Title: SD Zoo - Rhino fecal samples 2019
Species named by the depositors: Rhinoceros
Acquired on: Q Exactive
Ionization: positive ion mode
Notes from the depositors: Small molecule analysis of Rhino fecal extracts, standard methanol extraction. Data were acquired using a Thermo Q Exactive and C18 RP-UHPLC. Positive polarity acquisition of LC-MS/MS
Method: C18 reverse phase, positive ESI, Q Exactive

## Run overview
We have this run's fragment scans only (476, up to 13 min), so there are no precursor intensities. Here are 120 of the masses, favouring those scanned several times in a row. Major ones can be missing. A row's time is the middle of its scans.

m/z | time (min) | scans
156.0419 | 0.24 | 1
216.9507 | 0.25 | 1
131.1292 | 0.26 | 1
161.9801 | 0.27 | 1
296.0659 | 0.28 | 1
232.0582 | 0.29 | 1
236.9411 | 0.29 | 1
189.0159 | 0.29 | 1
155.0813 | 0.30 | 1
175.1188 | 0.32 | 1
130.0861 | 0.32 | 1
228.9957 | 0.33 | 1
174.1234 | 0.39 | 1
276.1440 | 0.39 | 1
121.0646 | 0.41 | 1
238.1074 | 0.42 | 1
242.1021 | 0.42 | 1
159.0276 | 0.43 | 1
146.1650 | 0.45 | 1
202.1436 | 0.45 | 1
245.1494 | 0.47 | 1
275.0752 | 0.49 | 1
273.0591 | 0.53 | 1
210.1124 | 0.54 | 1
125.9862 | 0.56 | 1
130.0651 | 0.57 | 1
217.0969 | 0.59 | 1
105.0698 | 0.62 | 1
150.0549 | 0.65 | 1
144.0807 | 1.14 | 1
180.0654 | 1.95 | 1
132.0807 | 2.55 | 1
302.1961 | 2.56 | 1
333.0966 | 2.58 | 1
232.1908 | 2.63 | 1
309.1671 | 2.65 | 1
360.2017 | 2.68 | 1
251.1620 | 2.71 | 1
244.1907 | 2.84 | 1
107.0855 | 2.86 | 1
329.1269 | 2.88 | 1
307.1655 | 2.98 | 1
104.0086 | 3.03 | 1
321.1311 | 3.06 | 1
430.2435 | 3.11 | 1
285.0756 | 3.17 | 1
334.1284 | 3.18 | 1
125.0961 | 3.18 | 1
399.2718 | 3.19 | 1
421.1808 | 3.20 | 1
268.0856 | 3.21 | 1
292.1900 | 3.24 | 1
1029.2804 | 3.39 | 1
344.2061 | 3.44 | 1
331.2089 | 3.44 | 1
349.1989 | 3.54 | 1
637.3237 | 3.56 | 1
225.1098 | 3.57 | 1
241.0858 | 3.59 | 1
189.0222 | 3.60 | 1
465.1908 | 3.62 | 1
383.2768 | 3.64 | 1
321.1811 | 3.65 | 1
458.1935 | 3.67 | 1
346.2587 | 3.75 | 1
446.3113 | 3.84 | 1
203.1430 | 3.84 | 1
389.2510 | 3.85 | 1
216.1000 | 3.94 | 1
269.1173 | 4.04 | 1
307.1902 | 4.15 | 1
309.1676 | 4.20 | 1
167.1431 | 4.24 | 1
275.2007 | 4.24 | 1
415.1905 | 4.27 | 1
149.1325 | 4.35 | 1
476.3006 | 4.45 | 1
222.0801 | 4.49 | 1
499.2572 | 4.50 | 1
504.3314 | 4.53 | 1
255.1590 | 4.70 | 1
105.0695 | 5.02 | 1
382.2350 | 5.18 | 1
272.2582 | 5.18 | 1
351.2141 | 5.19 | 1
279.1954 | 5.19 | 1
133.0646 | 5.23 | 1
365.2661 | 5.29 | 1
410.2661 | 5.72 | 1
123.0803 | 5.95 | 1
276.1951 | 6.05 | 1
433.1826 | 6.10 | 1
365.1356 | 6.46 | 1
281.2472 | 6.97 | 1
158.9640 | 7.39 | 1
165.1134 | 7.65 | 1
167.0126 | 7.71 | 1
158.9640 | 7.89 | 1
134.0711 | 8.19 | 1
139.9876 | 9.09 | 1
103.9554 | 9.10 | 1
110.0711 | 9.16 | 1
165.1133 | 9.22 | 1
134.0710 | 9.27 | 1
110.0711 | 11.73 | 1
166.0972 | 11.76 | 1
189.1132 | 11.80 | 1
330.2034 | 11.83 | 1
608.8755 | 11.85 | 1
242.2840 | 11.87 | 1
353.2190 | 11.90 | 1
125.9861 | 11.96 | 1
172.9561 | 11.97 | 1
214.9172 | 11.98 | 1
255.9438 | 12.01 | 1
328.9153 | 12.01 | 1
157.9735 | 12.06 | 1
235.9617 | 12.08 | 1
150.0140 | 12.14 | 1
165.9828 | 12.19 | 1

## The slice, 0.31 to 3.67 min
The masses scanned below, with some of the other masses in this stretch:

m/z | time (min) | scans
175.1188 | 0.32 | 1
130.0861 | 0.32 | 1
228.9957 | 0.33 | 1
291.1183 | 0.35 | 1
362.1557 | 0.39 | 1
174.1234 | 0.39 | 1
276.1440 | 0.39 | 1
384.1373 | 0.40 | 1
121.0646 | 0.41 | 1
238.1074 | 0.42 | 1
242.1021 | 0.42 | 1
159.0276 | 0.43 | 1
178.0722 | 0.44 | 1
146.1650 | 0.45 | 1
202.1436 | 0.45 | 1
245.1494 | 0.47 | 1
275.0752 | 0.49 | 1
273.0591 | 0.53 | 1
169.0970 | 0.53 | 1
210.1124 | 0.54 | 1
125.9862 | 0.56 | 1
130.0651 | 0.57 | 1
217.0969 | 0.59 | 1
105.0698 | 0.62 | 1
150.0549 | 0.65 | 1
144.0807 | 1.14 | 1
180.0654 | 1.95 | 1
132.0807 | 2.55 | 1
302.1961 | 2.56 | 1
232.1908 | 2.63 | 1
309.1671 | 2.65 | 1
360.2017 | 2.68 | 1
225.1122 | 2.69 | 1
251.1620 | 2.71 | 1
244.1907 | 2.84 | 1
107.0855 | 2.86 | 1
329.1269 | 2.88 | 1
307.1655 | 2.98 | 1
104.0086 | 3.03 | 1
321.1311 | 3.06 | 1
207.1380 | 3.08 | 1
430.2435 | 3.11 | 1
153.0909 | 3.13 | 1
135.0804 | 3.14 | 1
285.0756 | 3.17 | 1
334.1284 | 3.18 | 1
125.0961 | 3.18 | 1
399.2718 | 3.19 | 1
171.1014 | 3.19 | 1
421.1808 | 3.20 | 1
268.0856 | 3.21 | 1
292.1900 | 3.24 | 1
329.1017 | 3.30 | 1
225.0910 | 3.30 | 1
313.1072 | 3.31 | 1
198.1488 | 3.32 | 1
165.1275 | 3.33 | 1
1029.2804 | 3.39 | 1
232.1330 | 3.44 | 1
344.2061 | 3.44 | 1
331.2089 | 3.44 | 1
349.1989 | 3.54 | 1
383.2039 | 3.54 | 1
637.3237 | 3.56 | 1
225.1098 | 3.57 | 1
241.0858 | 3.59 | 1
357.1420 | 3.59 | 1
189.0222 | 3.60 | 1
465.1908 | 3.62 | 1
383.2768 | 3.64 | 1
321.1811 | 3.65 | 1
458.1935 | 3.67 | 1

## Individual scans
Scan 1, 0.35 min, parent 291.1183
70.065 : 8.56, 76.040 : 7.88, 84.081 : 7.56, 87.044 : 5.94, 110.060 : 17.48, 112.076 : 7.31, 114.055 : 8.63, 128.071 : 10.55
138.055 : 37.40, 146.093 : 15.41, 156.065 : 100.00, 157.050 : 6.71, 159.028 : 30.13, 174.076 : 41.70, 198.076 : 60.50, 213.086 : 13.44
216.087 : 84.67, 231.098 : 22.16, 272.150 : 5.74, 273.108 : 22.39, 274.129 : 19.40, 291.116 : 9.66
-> Ion C11H19N2O7+, likely [M+H]+ of C11H18N2O7; structure open. Likely class: Carboxylic acids and derivatives.
Peak formulas, by exact mass: 70.065 = C4H8N+; 76.040 = C2H6NO2+; 84.081 = C5H10N+; 87.044 = C4H7O2+; 110.060 = C6H8NO+; 112.076 = C6H10NO+; 114.055 = C5H8NO2+; 128.071 = C6H10NO2+; 138.055 = C7H8NO2+; 156.065 = C7H10NO3+; 157.050 = C7H9O4+; 174.076 = C7H12NO4+; 198.076 = C9H12NO4+; 216.087 = C9H14NO5+; 231.098 = C9H15N2O5+; 273.108 = C11H17N2O6+; 291.116 = C11H19N2O7+ precursor

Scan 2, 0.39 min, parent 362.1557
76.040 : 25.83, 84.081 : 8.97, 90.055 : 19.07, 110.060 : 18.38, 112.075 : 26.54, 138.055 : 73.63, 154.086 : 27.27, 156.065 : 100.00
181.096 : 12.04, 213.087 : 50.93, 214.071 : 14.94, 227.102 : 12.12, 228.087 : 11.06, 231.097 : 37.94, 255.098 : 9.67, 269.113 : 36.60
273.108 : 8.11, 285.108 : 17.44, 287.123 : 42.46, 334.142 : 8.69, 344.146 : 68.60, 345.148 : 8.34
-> Ion C14H24N3O8+, likely [M+H]+ of C14H23N3O8; structure open. Likely class: Carboxylic acids and derivatives.
Peak formulas, by exact mass: 76.040 = C2H6NO2+; 84.081 = C5H10N+; 90.055 = C3H8NO2+; 110.060 = C6H8NO+; 112.075 = C6H10NO+; 138.055 = C7H8NO2+; 154.086 = C8H12NO2+; 156.065 = C7H10NO3+; 213.087 = C9H13N2O4+; 214.071 = C9H12NO5+; 227.102 = C10H15N2O4+; 228.087 = C10H14NO5+; 231.097 = C9H15N2O5+; 255.098 = C11H15N2O5+; 269.113 = C12H17N2O5+; 273.108 = C11H17N2O6+; 285.108 = C12H17N2O6+; 287.123 = C12H19N2O6+; 344.146 = C14H22N3O7+

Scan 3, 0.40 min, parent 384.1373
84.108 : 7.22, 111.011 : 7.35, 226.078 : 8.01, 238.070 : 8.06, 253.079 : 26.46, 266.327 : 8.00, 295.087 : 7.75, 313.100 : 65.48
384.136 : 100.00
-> Elutes with scan 2, and together they fit one molecule, C14H23N3O8, as [M+H]+ there and [M+Na]+ here. So this ion is probably C14H23N3NaO8+.
Peak formulas, by exact mass: 238.070 = C11H12NO5+; 253.079 = C9H14N2NaO5+; 313.100 = C11H18N2NaO7+; 384.136 = C14H23N3NaO8+ precursor

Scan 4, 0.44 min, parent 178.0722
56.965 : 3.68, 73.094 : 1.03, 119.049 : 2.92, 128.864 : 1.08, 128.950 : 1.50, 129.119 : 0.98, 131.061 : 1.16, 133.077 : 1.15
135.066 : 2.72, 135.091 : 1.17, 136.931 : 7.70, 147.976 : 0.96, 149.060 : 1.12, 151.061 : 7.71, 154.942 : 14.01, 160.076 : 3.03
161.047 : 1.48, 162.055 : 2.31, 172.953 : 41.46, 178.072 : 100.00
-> Best ion formula, uncertain: C7H8N5O+. This ion alone may not settle the call.

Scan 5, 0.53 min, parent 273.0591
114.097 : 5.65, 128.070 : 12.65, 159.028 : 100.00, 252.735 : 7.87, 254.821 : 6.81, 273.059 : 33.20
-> Best ion formula, uncertain: C10H10N4NaO4+.
Peak formulas, by exact mass: 159.028 = C5H4N4NaO+; 273.059 = C10H10N4NaO4+ precursor

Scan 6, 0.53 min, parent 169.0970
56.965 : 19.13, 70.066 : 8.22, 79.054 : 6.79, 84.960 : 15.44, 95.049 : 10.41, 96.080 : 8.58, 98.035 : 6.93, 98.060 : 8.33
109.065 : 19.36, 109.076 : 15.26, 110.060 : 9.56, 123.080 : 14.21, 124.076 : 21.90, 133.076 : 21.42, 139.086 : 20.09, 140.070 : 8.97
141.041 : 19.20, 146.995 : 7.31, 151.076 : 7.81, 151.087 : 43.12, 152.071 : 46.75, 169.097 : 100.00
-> Composition C8H13N2O2+; not identified further.
Peak formulas, by exact mass: 70.066 = C4H8N+; 79.054 = C6H7+; 95.049 = C6H7O+; 96.080 = C6H10N+; 98.060 = C5H8NO+; 109.065 = C7H9O+; 109.076 = C6H9N2+; 110.060 = C6H8NO+; 124.076 = C7H10NO+; 133.076 = C8H9N2+; 139.086 = C7H11N2O+; 140.070 = C7H10NO2+; 151.087 = C8H11N2O+; 152.071 = C8H10NO2+; 169.097 = C8H13N2O2+ precursor

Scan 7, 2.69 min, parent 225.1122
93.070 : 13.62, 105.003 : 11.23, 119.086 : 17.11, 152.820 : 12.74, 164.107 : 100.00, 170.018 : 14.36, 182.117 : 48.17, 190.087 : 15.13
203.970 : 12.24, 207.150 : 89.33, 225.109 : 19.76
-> Best ion formula, uncertain: C12H17O4+. This ion alone may not settle the call.

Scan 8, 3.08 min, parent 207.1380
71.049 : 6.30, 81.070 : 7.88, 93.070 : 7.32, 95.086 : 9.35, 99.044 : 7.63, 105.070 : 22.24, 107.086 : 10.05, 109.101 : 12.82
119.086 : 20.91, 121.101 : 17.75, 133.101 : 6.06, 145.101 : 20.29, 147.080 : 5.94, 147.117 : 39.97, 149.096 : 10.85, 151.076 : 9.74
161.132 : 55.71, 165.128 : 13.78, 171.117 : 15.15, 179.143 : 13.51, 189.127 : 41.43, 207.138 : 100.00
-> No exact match. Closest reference: 5-(6-Methyl-6-hydroxyheptyl)furan-2(5H)-one, CC(C)(O)CCCCCC1C=CC(=O)O1 ([M+H-H2O]+ 195.1380), shifted by +12.0000 (+C). That gives C13H19O2+. The formula is firmer than the structure.
Peak formulas, by exact mass: 81.070 = C6H9+; 93.070 = C7H9+; 95.086 = C7H11+; 99.044 = C5H7O2+; 105.070 = C8H9+; 107.086 = C8H11+; 109.101 = C8H13+; 119.086 = C9H11+; 121.101 = C9H13+; 133.101 = C10H13+; 145.101 = C11H13+; 147.080 = C10H11O+; 147.117 = C11H15+; 149.096 = C10H13O+; 151.076 = C9H11O2+; 161.132 = C12H17+; 171.117 = C13H15+; 189.127 = C13H17O+; 207.138 = C13H19O2+ precursor

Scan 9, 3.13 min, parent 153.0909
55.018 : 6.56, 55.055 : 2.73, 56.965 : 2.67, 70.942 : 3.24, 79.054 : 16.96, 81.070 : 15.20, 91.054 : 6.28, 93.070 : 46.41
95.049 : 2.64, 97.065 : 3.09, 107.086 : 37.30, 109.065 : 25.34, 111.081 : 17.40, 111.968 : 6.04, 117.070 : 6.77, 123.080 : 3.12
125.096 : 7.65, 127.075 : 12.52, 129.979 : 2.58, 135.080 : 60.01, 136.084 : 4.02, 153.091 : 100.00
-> Composition C9H13O2+; not identified further.
Peak formulas, by exact mass: 55.018 = C3H3O+; 55.055 = C4H7+; 79.054 = C6H7+; 81.070 = C6H9+; 91.054 = C7H7+; 93.070 = C7H9+; 95.049 = C6H7O+; 97.065 = C6H9O+; 107.086 = C8H11+; 109.065 = C7H9O+; 111.081 = C7H11O+; 117.070 = C9H9+; 123.080 = C8H11O+; 125.096 = C8H13O+; 127.075 = C7H11O2+; 135.080 = C9H11O+; 153.091 = C9H13O2+ precursor

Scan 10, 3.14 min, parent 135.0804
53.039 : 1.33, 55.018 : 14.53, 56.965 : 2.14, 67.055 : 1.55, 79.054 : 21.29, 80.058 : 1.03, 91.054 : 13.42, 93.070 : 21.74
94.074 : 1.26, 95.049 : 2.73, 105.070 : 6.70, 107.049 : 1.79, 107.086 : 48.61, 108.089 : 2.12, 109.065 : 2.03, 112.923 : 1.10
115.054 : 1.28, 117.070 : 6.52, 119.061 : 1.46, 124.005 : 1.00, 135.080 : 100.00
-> Composition C9H11O+; not identified further.
Peak formulas, by exact mass: 55.018 = C3H3O+; 79.054 = C6H7+; 91.054 = C7H7+; 93.070 = C7H9+; 95.049 = C6H7O+; 105.070 = C8H9+; 107.086 = C8H11+; 109.065 = C7H9O+; 117.070 = C9H9+; 135.080 = C9H11O+ precursor

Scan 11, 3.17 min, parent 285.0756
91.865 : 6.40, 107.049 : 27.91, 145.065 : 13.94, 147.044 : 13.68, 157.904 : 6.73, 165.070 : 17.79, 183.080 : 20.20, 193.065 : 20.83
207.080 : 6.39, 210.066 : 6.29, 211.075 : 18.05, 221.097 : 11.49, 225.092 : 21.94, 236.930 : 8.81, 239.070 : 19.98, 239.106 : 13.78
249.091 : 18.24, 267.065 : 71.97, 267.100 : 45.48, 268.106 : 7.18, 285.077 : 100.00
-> Composition C16H13O5+; not identified further.
Peak formulas, by exact mass: 107.049 = C7H7O+; 145.065 = C10H9O+; 147.044 = C9H7O2+; 165.070 = C13H9+; 183.080 = C13H11O+; 193.065 = C14H9O+; 207.080 = C15H11O+; 211.075 = C14H11O2+; 239.070 = C15H11O3+; 267.065 = C16H11O4+; 285.077 = C16H13O5+ precursor
Possible structures for C16H12O5 [M+H]+ (probability): brazilein, O=C1C=C2CC3(O)COc4cc(O)ccc4C3=C2C=C1O (0.15); other (0.85)

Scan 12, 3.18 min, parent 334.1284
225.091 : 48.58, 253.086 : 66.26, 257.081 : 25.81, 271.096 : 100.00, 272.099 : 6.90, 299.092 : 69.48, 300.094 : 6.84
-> Composition C17H20NO6+; not identified further.
Peak formulas, by exact mass: 225.091 = C15H13O2+; 253.086 = C16H13O3+; 257.081 = C15H13O4+; 271.096 = C16H15O4+; 299.092 = C17H15O5+

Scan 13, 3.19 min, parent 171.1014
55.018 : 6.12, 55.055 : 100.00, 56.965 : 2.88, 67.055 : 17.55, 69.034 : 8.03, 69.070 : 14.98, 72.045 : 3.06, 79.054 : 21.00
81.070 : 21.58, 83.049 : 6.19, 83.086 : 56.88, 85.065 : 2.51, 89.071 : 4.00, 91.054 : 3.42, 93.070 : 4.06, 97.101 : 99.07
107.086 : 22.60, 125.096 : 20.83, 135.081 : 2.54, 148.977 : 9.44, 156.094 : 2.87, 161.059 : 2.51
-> Composition C9H15O3+; not identified further. Likely class: Lactones.
Peak formulas, by exact mass: 55.018 = C3H3O+; 55.055 = C4H7+; 67.055 = C5H7+; 69.034 = C4H5O+; 69.070 = C5H9+; 79.054 = C6H7+; 81.070 = C6H9+; 83.049 = C5H7O+; 83.086 = C6H11+; 93.070 = C7H9+; 97.101 = C7H13+; 107.086 = C8H11+; 125.096 = C8H13O+

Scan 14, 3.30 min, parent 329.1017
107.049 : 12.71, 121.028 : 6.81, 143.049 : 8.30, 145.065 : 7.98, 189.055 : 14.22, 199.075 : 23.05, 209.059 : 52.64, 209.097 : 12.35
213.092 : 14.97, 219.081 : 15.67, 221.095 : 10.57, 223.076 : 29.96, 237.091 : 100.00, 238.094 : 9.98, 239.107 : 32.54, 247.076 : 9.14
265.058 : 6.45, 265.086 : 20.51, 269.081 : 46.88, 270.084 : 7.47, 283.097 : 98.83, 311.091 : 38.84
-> Ion C18H17O6+, likely [M+H]+ of C18H16O6; structure open.
Peak formulas, by exact mass: 107.049 = C7H7O+; 121.028 = C7H5O2+; 143.049 = C10H7O+; 145.065 = C10H9O+; 189.055 = C11H9O3+; 199.075 = C13H11O2+; 209.059 = C14H9O2+; 209.097 = C15H13O+; 213.092 = C14H13O2+; 219.081 = C16H11O+; 221.095 = C16H13O+; 223.076 = C15H11O2+; 237.091 = C16H13O2+; 239.107 = C16H15O2+; 247.076 = C17H11O2+; 265.086 = C17H13O3+; 269.081 = C16H13O4+; 283.097 = C17H15O4+; 311.091 = C18H15O5+

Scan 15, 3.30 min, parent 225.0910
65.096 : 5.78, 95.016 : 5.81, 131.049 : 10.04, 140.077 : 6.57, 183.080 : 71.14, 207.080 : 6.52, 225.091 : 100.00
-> Best ion formula, uncertain: C15H13O2+.
Peak formulas, by exact mass: 131.049 = C9H7O+; 183.080 = C13H11O+; 207.080 = C15H11O+; 225.091 = C15H13O2+ precursor
Possible structures for C15H12O2 [M+H]+ (probability): 1-(1-hydroxy-4-prop-2-ynylnaphthalen-2-yl)ethanone, C#CCc1cc(C(C)=O)c(O)c2ccccc12 (0.11); 10,12-dihydrobenzo[b][1]benzoxocin-11-one, O=C1Cc2ccccc2Oc2ccccc2C1 (0.04); 2-phenylchromen-2-ol, OC1(c2ccccc2)C=Cc2ccccc2O1 (0.04); other (0.81)

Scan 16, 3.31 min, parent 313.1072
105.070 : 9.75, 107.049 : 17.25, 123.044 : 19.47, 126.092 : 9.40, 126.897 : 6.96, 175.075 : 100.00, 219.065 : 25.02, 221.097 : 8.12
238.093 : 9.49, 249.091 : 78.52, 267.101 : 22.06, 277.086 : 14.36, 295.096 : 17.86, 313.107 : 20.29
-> Composition C18H17O5+; not identified further.
Peak formulas, by exact mass: 105.070 = C8H9+; 107.049 = C7H7O+; 123.044 = C7H7O2+; 175.075 = C11H11O2+; 219.065 = C12H11O4+; 249.091 = C17H13O2+; 267.101 = C17H15O3+; 277.086 = C18H13O3+; 295.096 = C18H15O4+; 313.107 = C18H17O5+ precursor

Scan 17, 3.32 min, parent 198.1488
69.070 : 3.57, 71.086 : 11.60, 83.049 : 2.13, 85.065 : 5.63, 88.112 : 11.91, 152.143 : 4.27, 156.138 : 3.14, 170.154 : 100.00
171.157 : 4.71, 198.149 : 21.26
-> Composition C11H20NO2+; not identified further.
Peak formulas, by exact mass: 71.086 = C5H11+; 85.065 = C5H9O+; 88.112 = C5H14N+; 152.143 = C10H18N+; 170.154 = C10H20NO+; 198.149 = C11H20NO2+ precursor

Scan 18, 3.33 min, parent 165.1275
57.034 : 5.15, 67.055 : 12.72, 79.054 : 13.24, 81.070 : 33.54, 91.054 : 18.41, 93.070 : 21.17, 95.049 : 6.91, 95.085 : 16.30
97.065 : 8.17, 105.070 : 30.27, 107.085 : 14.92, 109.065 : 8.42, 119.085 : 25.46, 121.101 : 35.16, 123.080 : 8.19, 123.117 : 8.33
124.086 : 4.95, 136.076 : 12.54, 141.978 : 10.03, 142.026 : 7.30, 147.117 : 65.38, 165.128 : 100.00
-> Composition C11H17O+; not identified further. Likely class: Organooxygen compounds.
Peak formulas, by exact mass: 57.034 = C3H5O+; 67.055 = C5H7+; 79.054 = C6H7+; 81.070 = C6H9+; 91.054 = C7H7+; 93.070 = C7H9+; 95.049 = C6H7O+; 95.085 = C7H11+; 97.065 = C6H9O+; 105.070 = C8H9+; 107.085 = C8H11+; 109.065 = C7H9O+; 119.085 = C9H11+; 121.101 = C9H13+; 123.080 = C8H11O+; 123.117 = C9H15+; 147.117 = C11H15+; 165.128 = C11H17O+ precursor

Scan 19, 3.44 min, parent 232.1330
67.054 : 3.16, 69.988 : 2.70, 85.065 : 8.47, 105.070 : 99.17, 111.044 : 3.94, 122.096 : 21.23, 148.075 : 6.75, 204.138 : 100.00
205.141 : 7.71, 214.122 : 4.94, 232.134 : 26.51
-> Composition C14H18NO2+; not identified further. Likely class: Fatty Acyls.
Peak formulas, by exact mass: 85.065 = C5H9O+; 105.070 = C8H9+; 122.096 = C8H12N+; 148.075 = C9H10NO+; 204.138 = C13H18NO+; 214.122 = C14H16NO+; 232.134 = C14H18NO2+ precursor

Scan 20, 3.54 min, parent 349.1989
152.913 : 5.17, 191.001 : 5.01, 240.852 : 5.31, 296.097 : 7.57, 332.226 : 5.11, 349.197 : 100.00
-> Best ion formula, uncertain: C18H30NaO5+. This ion alone may not settle the call.

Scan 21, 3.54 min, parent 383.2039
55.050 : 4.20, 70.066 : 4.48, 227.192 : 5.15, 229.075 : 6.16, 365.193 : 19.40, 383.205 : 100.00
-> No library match. No confident formula. Mass differences fit H2O to 365.193. By mass alone: 70.066 C4H8N+. Possible markers: 70.066 (proline immonium).

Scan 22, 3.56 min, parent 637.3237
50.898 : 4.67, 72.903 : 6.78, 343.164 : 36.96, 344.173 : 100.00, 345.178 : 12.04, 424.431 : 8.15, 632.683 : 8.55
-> Best ion formula, uncertain: C34H45N4O8+. This ion alone may not settle the call.
Peak formulas, by exact mass: 343.164 = C16H25NO7+•; 344.173 = C19H24N2O4+•

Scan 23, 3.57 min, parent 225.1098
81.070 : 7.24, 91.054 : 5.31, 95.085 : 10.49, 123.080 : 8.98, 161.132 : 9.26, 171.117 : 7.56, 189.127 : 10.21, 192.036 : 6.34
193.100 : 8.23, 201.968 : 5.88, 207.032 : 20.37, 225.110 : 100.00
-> Best ion formula, uncertain: C10H18NaO4+. This scan alone may not settle the call.

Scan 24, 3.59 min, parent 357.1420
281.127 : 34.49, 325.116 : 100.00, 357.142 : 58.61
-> Ion C17H22N2NaO5+, likely [M+Na]+ of C17H22N2O5; structure open. This scan alone may not settle the call.
Peak formulas, by exact mass: 281.127 = C15H18N2NaO2+; 325.116 = C16H18N2NaO4+; 357.142 = C17H22N2NaO5+ precursor

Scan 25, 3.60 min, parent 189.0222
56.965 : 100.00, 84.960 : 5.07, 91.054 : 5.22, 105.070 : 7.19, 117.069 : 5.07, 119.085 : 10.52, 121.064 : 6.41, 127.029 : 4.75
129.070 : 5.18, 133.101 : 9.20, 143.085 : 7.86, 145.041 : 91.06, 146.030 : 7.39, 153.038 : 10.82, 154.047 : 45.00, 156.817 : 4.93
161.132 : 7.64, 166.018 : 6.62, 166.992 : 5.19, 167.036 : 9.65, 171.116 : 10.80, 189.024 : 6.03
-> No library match. No confident formula. By mass alone: 91.054 C7H7+.

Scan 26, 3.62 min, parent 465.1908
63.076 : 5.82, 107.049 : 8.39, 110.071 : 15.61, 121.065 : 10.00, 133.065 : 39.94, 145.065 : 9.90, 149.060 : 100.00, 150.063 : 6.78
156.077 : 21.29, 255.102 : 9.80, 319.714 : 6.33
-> Best ion formula, uncertain: C27H29O7+.
Peak formulas, by exact mass: 107.049 = C7H7O+; 121.065 = C8H9O+; 133.065 = C9H9O+; 145.065 = C10H9O+; 149.060 = C9H9O2+; 255.102 = C16H15O3+

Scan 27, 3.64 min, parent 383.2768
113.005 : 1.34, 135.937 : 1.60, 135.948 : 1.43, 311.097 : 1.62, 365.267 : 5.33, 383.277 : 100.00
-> Best ion formula, uncertain: C20H40NaO5+. This scan alone may not settle the call.

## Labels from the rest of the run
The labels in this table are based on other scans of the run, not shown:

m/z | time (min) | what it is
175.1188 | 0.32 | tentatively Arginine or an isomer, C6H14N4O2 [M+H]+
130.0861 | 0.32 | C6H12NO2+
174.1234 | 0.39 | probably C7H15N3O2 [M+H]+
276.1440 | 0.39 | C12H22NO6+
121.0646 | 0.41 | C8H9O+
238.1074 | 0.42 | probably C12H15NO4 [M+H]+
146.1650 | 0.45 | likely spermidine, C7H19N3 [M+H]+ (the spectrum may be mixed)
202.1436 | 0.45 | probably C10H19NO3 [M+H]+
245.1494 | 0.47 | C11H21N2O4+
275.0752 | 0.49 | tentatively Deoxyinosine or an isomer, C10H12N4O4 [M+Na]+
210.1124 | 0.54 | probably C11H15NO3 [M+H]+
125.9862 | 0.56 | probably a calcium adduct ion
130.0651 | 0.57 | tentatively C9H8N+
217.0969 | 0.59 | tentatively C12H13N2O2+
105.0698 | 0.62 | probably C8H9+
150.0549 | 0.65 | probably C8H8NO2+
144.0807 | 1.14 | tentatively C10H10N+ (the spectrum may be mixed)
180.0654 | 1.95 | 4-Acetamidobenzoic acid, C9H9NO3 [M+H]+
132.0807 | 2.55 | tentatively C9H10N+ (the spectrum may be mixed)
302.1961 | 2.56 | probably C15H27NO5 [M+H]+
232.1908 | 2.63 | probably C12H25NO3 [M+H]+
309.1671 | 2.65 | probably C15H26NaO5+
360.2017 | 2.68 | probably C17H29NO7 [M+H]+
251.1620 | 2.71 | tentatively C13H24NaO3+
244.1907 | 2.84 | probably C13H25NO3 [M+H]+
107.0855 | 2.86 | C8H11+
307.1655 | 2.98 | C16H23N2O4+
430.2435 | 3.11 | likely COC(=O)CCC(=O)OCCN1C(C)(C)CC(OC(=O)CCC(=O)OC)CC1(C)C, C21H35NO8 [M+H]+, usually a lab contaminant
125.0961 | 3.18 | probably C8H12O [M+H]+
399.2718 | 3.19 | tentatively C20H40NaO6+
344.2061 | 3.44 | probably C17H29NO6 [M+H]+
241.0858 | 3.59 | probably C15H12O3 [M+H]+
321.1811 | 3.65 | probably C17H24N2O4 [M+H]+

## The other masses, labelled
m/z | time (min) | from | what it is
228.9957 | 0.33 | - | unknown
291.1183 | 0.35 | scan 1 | probably C11H18N2O7 [M+H]+
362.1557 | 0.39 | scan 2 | probably C14H23N3O8 [M+H]+
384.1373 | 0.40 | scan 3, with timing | probably [M+Na]+ of the molecule that gives 362.1557 (C14H23N3O8)
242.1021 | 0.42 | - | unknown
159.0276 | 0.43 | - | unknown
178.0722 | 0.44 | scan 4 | tentatively C7H8N5O+
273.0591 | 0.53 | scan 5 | tentatively C10H10N4NaO4+
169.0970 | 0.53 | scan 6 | C8H13N2O2+
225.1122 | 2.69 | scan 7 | tentatively C12H17O4+
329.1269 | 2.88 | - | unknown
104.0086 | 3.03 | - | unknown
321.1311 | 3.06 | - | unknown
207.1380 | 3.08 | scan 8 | C13H19O2+
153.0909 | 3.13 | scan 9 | C9H13O2+
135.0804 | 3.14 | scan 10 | C9H11O+
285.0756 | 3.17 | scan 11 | C16H13O5+
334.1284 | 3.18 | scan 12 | C17H20NO6+
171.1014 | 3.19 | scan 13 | C9H15O3+
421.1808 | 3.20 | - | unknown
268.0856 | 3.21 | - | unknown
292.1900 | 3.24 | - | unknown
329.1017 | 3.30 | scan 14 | probably C18H16O6 [M+H]+
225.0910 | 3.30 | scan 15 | tentatively C15H13O2+
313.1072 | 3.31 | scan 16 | C18H17O5+
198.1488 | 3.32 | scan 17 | C11H20NO2+
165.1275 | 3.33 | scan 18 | C11H17O+
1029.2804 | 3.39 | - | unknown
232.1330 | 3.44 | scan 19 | C14H18NO2+
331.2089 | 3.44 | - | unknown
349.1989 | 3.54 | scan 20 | tentatively C18H30NaO5+
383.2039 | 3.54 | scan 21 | unknown
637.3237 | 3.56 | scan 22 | tentatively C34H45N4O8+
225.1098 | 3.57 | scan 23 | tentatively C10H18NaO4+
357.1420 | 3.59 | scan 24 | probably C17H22N2O5 [M+Na]+
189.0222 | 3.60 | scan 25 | unknown
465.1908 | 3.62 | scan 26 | tentatively C27H29O7+
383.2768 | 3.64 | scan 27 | tentatively C20H40NaO5+
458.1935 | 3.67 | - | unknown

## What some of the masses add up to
- At 0.39 min, 2 masses probably come from one molecule, C14H23N3O8: 362.1557 [M+H]+ and 384.1373 [M+Na]+.